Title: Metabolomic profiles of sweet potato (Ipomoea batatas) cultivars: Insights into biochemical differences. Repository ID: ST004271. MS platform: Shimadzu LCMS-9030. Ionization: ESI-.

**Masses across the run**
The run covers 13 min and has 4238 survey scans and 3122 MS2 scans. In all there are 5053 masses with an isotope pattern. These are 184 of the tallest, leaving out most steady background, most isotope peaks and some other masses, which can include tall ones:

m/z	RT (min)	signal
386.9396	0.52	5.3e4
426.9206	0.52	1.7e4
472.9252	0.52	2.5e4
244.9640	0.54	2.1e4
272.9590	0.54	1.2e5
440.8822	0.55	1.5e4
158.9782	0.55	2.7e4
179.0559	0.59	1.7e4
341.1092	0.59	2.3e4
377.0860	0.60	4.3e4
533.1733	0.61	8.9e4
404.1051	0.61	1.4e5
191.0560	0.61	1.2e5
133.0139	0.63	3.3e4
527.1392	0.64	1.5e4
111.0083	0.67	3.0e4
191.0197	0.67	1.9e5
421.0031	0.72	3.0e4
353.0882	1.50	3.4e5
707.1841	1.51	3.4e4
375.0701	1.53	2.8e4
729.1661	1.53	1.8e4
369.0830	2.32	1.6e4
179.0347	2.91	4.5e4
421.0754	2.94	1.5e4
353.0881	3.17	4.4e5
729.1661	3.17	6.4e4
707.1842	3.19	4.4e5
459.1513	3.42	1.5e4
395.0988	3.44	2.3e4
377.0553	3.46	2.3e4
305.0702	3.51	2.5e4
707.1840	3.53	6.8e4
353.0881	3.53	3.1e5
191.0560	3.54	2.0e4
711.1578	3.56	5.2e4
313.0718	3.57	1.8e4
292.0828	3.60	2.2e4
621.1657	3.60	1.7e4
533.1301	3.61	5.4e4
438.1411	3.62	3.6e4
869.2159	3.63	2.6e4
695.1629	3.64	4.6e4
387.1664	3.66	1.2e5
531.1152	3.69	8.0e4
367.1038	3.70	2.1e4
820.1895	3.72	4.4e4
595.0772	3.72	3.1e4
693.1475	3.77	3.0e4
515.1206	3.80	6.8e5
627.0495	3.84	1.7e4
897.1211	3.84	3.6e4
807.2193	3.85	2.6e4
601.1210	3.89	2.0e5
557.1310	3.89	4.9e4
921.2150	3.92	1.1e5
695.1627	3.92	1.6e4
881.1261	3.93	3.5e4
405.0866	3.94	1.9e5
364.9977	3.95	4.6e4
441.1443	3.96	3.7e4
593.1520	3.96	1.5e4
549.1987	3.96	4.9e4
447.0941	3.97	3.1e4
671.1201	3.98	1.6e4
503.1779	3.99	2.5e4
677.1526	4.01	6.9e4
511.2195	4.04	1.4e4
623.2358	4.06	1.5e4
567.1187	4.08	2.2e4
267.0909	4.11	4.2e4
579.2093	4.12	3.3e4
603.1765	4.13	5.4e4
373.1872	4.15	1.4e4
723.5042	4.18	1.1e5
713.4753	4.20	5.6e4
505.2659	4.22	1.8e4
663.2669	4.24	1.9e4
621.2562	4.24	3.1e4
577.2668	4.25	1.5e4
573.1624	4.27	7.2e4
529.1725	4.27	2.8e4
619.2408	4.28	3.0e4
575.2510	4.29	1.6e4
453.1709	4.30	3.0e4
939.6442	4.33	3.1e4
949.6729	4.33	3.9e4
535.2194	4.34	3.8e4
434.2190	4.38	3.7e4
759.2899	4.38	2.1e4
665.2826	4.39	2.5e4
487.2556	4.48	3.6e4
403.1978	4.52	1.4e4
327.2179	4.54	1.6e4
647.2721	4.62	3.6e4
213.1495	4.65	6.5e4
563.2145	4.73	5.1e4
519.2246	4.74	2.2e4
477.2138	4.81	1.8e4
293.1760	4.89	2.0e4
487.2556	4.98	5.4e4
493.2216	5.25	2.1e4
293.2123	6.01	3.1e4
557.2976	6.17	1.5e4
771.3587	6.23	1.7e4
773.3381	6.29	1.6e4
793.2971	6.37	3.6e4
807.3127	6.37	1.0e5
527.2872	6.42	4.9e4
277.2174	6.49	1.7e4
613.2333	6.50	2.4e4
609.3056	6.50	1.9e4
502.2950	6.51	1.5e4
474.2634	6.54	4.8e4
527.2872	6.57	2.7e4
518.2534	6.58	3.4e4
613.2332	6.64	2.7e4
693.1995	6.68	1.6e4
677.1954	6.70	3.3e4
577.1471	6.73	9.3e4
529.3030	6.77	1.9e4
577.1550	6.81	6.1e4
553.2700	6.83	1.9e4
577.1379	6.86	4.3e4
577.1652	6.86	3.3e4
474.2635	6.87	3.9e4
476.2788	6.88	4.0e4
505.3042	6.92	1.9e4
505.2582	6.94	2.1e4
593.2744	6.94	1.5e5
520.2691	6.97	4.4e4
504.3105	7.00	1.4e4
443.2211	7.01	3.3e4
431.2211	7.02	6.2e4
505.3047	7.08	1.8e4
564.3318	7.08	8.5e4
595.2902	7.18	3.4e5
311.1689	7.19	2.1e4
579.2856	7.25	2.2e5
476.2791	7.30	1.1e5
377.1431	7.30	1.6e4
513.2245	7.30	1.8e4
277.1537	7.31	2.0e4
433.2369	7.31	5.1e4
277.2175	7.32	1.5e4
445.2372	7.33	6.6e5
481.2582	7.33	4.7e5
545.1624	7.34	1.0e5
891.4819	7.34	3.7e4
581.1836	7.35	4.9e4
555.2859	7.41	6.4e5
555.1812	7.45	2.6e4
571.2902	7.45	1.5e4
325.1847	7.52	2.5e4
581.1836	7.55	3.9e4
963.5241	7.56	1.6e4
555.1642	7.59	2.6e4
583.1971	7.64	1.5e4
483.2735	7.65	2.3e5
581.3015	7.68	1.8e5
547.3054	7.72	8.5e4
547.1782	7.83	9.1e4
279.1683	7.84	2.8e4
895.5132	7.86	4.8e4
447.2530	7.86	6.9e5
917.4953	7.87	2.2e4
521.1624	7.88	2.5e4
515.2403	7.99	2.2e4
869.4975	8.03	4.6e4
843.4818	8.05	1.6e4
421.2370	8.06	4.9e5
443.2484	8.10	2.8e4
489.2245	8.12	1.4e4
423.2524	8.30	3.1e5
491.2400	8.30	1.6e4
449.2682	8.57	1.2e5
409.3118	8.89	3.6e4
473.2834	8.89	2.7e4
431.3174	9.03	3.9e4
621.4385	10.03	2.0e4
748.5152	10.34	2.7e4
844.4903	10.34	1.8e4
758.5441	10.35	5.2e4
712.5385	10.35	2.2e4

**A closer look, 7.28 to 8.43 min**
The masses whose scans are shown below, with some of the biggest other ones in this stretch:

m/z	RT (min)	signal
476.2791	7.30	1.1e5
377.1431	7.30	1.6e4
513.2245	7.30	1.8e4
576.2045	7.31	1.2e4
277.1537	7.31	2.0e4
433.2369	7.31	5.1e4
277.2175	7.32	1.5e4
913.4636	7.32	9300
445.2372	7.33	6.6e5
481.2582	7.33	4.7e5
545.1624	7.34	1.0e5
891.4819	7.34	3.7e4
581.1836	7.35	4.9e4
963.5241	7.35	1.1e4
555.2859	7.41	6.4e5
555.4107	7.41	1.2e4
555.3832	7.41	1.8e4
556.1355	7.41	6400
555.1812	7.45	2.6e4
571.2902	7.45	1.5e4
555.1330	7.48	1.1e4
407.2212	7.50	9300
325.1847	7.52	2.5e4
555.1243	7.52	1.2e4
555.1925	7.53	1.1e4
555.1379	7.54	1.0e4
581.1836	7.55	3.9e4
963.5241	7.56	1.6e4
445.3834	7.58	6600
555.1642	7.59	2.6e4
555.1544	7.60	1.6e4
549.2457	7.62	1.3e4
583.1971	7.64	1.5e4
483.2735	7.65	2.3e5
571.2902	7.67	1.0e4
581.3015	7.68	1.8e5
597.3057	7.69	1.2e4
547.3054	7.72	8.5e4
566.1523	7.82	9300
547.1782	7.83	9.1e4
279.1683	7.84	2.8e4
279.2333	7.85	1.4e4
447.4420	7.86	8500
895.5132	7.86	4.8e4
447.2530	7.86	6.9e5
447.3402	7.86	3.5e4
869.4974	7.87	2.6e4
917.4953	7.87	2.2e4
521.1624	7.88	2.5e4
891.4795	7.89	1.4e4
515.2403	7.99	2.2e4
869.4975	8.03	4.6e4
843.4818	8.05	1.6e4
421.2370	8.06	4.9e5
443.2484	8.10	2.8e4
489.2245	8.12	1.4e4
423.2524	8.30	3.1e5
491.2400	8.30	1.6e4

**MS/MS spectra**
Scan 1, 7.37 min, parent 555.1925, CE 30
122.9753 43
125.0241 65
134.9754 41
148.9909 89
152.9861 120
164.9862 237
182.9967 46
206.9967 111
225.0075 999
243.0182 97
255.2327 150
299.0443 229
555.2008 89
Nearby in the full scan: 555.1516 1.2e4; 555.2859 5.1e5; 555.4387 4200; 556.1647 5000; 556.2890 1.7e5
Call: Tentative formulas, best first: C26H35O11S- 0.26. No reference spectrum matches. The spectrum may be mixed.

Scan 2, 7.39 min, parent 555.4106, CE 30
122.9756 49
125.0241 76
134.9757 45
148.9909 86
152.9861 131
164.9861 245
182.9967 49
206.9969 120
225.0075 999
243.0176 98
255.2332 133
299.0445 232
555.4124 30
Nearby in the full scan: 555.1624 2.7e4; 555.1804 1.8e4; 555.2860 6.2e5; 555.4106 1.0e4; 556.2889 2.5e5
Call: Tentative formulas, best first: C26H60N4O4PS- 0.26. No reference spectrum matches. The spectrum may be mixed.

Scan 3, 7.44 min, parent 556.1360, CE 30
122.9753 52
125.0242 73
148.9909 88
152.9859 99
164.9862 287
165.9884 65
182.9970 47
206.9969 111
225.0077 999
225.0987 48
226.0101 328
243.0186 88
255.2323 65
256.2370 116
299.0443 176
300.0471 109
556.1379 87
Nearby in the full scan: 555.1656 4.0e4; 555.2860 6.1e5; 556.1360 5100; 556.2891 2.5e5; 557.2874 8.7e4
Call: Reads as multiply charged ion. Another ion of the same compound would help confirm this. The spectrum may be mixed.

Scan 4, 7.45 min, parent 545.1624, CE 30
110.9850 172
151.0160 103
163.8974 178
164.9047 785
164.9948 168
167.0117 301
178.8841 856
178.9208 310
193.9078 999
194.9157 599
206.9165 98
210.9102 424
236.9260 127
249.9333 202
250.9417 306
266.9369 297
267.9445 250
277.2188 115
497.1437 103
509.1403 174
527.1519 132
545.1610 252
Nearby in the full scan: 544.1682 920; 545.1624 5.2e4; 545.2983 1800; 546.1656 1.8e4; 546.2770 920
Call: Precursor loses H2O to 527.1519, 2 H2O to 509.1403. No formula scored well. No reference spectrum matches.

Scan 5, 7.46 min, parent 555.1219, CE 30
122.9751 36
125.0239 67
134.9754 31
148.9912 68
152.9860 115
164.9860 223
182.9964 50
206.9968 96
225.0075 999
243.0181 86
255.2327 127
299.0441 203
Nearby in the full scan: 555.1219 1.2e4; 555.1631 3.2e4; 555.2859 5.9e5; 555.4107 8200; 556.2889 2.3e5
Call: Tentative formulas, best first: C21H31O13S2- 0.11. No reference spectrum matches. The spectrum may be mixed.

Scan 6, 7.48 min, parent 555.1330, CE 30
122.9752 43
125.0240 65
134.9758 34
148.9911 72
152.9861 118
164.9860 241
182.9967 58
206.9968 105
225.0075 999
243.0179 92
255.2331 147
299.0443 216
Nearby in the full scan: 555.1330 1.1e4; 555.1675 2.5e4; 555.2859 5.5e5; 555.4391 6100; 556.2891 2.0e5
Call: Tentative formulas, best first: C28H27O10S- 0.25. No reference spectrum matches. The spectrum may be mixed.

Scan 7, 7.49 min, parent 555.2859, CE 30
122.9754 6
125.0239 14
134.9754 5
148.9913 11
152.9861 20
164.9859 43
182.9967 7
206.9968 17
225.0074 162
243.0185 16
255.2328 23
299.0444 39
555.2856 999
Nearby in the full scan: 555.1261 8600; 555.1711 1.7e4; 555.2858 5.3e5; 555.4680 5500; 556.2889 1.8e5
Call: Likely formula C25H48O11S ([M-H]-, ion C25H47O11S-).
Peaks: 125.0239 C6H5O3-; 148.9913 C4H5O4S-; 152.9861 C3H5O5S-; 164.9859 C4H5O5S-; 182.9967 C4H7O6S-; 206.9968 C6H7O6S-; 225.0074 C6H9O7S-; 243.0185 C6H11O8S-; 255.2328 C16H31O2-; 299.0444 C9H15O9S-; 555.2856 precursor

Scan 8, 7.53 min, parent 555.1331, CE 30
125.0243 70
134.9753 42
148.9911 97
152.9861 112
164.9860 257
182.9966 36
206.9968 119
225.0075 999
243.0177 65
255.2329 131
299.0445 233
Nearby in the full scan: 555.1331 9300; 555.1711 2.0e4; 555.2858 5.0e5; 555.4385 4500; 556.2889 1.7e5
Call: Tentative formulas, best first: C28H27O10S- 0.27. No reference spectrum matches. The spectrum may be mixed.

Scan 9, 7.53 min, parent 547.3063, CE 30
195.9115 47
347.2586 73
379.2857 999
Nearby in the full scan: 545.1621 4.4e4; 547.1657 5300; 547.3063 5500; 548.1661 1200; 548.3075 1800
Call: Tentative formulas, best first: C34H43O6- 0.68. Top candidate: [M-H]- of C34H44O6. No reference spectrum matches.

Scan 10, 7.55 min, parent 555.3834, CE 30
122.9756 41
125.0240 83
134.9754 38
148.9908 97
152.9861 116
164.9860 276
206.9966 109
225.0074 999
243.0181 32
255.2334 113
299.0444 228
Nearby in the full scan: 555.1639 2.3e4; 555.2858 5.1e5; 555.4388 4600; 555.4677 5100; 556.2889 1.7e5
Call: Tentative formulas, best first: C25H57N4O5P2- 0.28. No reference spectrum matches. The spectrum may be mixed.

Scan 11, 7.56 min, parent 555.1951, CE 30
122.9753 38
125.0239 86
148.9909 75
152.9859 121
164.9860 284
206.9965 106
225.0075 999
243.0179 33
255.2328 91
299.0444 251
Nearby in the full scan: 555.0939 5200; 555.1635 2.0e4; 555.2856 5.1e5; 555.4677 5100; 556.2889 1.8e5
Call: Tentative formulas, best first: C25H36N2O8PS- 0.11. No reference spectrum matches. The spectrum may be mixed.

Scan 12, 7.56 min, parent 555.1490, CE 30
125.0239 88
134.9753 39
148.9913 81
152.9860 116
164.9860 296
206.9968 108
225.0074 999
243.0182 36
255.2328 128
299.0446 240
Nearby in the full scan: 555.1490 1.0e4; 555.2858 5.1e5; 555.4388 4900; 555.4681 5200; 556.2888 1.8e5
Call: Tentative formulas, best first: C24H31N2O9S2- 0.18. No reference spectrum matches. The spectrum may be mixed.

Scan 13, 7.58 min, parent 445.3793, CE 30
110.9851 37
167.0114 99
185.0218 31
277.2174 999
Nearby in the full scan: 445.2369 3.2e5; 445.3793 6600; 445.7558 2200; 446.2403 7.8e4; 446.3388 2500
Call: Tentative formulas, best first: C28H49N2O2- 0.31. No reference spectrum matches. The spectrum may be mixed.

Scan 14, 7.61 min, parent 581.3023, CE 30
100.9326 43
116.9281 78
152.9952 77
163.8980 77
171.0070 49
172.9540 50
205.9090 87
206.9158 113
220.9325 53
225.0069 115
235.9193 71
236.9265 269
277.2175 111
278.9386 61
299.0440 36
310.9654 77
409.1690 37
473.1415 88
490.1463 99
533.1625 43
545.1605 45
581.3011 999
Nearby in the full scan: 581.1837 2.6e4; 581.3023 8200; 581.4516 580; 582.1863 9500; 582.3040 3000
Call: Ion formula probably C27H49O11S-. The spectrum may be mixed.

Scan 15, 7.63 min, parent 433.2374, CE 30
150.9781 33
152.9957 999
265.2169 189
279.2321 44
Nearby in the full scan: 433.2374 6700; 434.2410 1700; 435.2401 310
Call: Likely the lipid LPA 18:2 (C21H39O7P, [M-H]-).
Peaks: 152.9957 C3H6O5P-; 265.2169 C17H29O2- loss of C4H9O5P; 279.2321 C18H31O2- loss of C3H7O5P

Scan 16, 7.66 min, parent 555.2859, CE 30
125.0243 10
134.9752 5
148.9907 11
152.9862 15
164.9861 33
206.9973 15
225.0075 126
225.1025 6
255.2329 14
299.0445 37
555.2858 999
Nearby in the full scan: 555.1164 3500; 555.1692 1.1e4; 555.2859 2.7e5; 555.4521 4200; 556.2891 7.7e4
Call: Likely formula C25H48O11S ([M-H]-, ion C25H47O11S-).
Peaks: 125.0243 C6H5O3-; 134.9752 C3H3O4S-; 148.9907 C4H5O4S-; 152.9862 C3H5O5S-; 164.9861 C4H5O5S-; 206.9973 C6H7O6S-; 225.0075 C6H9O7S-; 255.2329 C16H31O2-; 299.0445 C9H15O9S-; 555.2858 precursor

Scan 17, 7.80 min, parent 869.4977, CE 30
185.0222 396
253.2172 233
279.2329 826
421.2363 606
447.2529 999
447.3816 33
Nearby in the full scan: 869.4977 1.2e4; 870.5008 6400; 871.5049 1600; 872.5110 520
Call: Ion formula probably C43H79ClO13P-. Another ion of the same compound would help confirm this.
Peaks: 253.2172 C16H29O2-; 279.2329 C18H31O2-

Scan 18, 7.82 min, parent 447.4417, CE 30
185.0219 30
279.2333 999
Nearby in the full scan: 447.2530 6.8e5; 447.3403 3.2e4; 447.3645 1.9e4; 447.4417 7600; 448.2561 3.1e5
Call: Reads as multiply charged ion. Another ion of the same compound would help confirm this. The spectrum may be mixed.

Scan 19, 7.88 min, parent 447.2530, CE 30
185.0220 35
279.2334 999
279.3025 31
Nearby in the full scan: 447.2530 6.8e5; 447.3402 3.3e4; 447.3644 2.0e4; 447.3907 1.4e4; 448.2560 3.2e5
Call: Tentatively CCCCCC=CCC=CCCCCCCCC(=O)OCC(O)COP(=O)(O)OC or a related isomer (C22H41O7P, [M-H]-).
Peaks: 279.2334 C18H31O2- loss of C4H9O5P

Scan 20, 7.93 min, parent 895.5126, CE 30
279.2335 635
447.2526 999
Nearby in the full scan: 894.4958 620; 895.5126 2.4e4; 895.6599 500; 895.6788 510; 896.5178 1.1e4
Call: Elutes with scan 19, and the two masses fit one molecule, C22H41O7P, as [M-H]- there and [2M-H]- here. That would make the ion C44H81O14P2-.
Peaks: 279.2335 C18H31O2-

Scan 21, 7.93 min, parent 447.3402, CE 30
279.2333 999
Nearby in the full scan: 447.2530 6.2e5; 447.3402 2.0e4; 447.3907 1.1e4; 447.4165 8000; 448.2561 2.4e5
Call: Tentative formulas, best first: C28H48O2P- 0.44. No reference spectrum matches. The spectrum may be mixed.

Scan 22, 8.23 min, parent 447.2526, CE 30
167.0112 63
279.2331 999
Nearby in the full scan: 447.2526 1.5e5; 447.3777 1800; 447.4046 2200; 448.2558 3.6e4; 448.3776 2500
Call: Tentatively CCCCCC=CCC=CCCCCCCCC(=O)OCC(O)COP(=O)(O)OC or a related isomer (C22H41O7P, [M-H]-).
Peaks: 167.0112 C4H8O5P-; 279.2331 C18H31O2- loss of C4H9O5P

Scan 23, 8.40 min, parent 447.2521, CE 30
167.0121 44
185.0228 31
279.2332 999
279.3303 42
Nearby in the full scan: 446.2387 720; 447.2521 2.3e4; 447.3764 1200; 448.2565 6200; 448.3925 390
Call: Tentatively CCCCCC=CCC=CCCCCCCCC(=O)OCC(O)COP(=O)(O)OC or a related isomer (C22H41O7P, [M-H]-).
Peaks: 167.0121 C4H8O5P-; 279.2332 C18H31O2- loss of C4H9O5P

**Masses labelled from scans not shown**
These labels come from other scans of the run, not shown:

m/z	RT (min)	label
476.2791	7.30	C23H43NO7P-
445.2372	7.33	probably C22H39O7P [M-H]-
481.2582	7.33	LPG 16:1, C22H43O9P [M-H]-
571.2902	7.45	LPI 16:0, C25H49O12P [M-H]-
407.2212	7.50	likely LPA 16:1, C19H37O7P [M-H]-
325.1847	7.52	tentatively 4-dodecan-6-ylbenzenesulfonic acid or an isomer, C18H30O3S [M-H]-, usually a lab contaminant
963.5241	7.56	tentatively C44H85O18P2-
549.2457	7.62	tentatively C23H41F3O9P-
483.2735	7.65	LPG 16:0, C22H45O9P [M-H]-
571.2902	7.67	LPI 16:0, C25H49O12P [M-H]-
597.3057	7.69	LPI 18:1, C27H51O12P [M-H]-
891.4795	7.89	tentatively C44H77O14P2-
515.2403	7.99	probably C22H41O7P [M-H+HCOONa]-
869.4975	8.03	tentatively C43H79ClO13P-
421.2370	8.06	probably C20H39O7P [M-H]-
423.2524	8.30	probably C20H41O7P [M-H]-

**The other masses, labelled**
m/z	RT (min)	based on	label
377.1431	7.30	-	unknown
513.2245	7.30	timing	probably [M-H+HCOONa]- of the molecule that gives 445.2372 (C22H39O7P)
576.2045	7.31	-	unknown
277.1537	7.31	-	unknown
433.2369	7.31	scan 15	likely LPA 18:2, C21H39O7P [M-H]-
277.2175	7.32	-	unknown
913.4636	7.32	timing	probably [2M+Na-2H]- of the molecule that gives 445.2372 (C22H39O7P)
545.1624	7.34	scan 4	unknown
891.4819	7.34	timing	probably [2M-H]- of the molecule that gives 445.2372 (C22H39O7P)
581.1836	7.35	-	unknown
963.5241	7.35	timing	probably [2M-H]- of the molecule that gives 481.2582 (LPG 16:1)
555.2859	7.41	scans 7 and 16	probably C25H48O11S [M-H]-
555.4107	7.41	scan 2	unknown
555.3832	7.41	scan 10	unknown
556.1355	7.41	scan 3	probably a multiply charged ion
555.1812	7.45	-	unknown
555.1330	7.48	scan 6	unknown
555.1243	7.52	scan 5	unknown
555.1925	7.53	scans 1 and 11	unknown
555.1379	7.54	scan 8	unknown
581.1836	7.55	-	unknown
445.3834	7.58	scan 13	unknown
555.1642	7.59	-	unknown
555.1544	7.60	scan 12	unknown
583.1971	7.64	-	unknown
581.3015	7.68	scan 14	tentatively C27H49O11S- (the spectrum may be mixed)
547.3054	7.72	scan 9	unknown
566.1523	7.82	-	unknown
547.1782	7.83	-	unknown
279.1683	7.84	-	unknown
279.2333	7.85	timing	probably an in-source fragment of the molecule that gives 447.2530 (tentatively CCCCCC=CCC=CCCCCCCCC(=O)OCC(O)COP(=O)(O)OC or an isomer)
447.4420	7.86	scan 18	probably a multiply charged ion
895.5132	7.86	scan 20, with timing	probably [2M-H]- of the molecule that gives 447.2530 (tentatively CCCCCC=CCC=CCCCCCCCC(=O)OCC(O)COP(=O)(O)OC or an isomer)
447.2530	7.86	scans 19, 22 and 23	tentatively CCCCCC=CCC=CCCCCCCCC(=O)OCC(O)COP(=O)(O)OC or an isomer, C22H41O7P [M-H]-
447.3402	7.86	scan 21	unknown
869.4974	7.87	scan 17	tentatively C43H79ClO13P-
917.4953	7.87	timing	probably [2M+Na-2H]- of the molecule that gives 447.2530 (tentatively CCCCCC=CCC=CCCCCCCCC(=O)OCC(O)COP(=O)(O)OC or an isomer)
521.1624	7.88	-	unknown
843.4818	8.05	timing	probably [2M-H]- of the molecule that gives 421.2370 (C20H39O7P)
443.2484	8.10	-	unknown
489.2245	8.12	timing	probably [M-H+HCOONa]- of the molecule that gives 421.2370 (C20H39O7P)
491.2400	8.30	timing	probably [M-H+HCOONa]- of the molecule that gives 423.2524 (C20H41O7P)

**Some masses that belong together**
- At 7.33 min, 4 masses probably come from one molecule, C22H39O7P: 445.2372 [M-H]-, 513.2245 [M-H+HCOONa]-, 891.4819 [2M-H]- and 913.4636 [2M+Na-2H]-.
- At 7.33 min, 2 masses probably come from one molecule, LPG 16:1 (C22H43O9P): 481.2582 [M-H]- and 963.5241 [2M-H]-.
- At 7.86 min, 4 masses probably come from one molecule, tentatively CCCCCC=CCC=CCCCCCCCC(=O)OCC(O)COP(=O)(O)OC or an isomer (C22H41O7P): 447.2530 [M-H]-, 895.5132 [2M-H]-, 917.4953 [2M+Na-2H]- and 279.2333 fragment.
- At 8.06 min, 3 masses probably come from one molecule, C20H39O7P: 421.2370 [M-H]-, 489.2245 [M-H+HCOONa]- and 843.4818 [2M-H]-.
- At 8.30 min, 2 masses probably come from one molecule, C20H41O7P: 423.2524 [M-H]- and 491.2400 [M-H+HCOONa]-.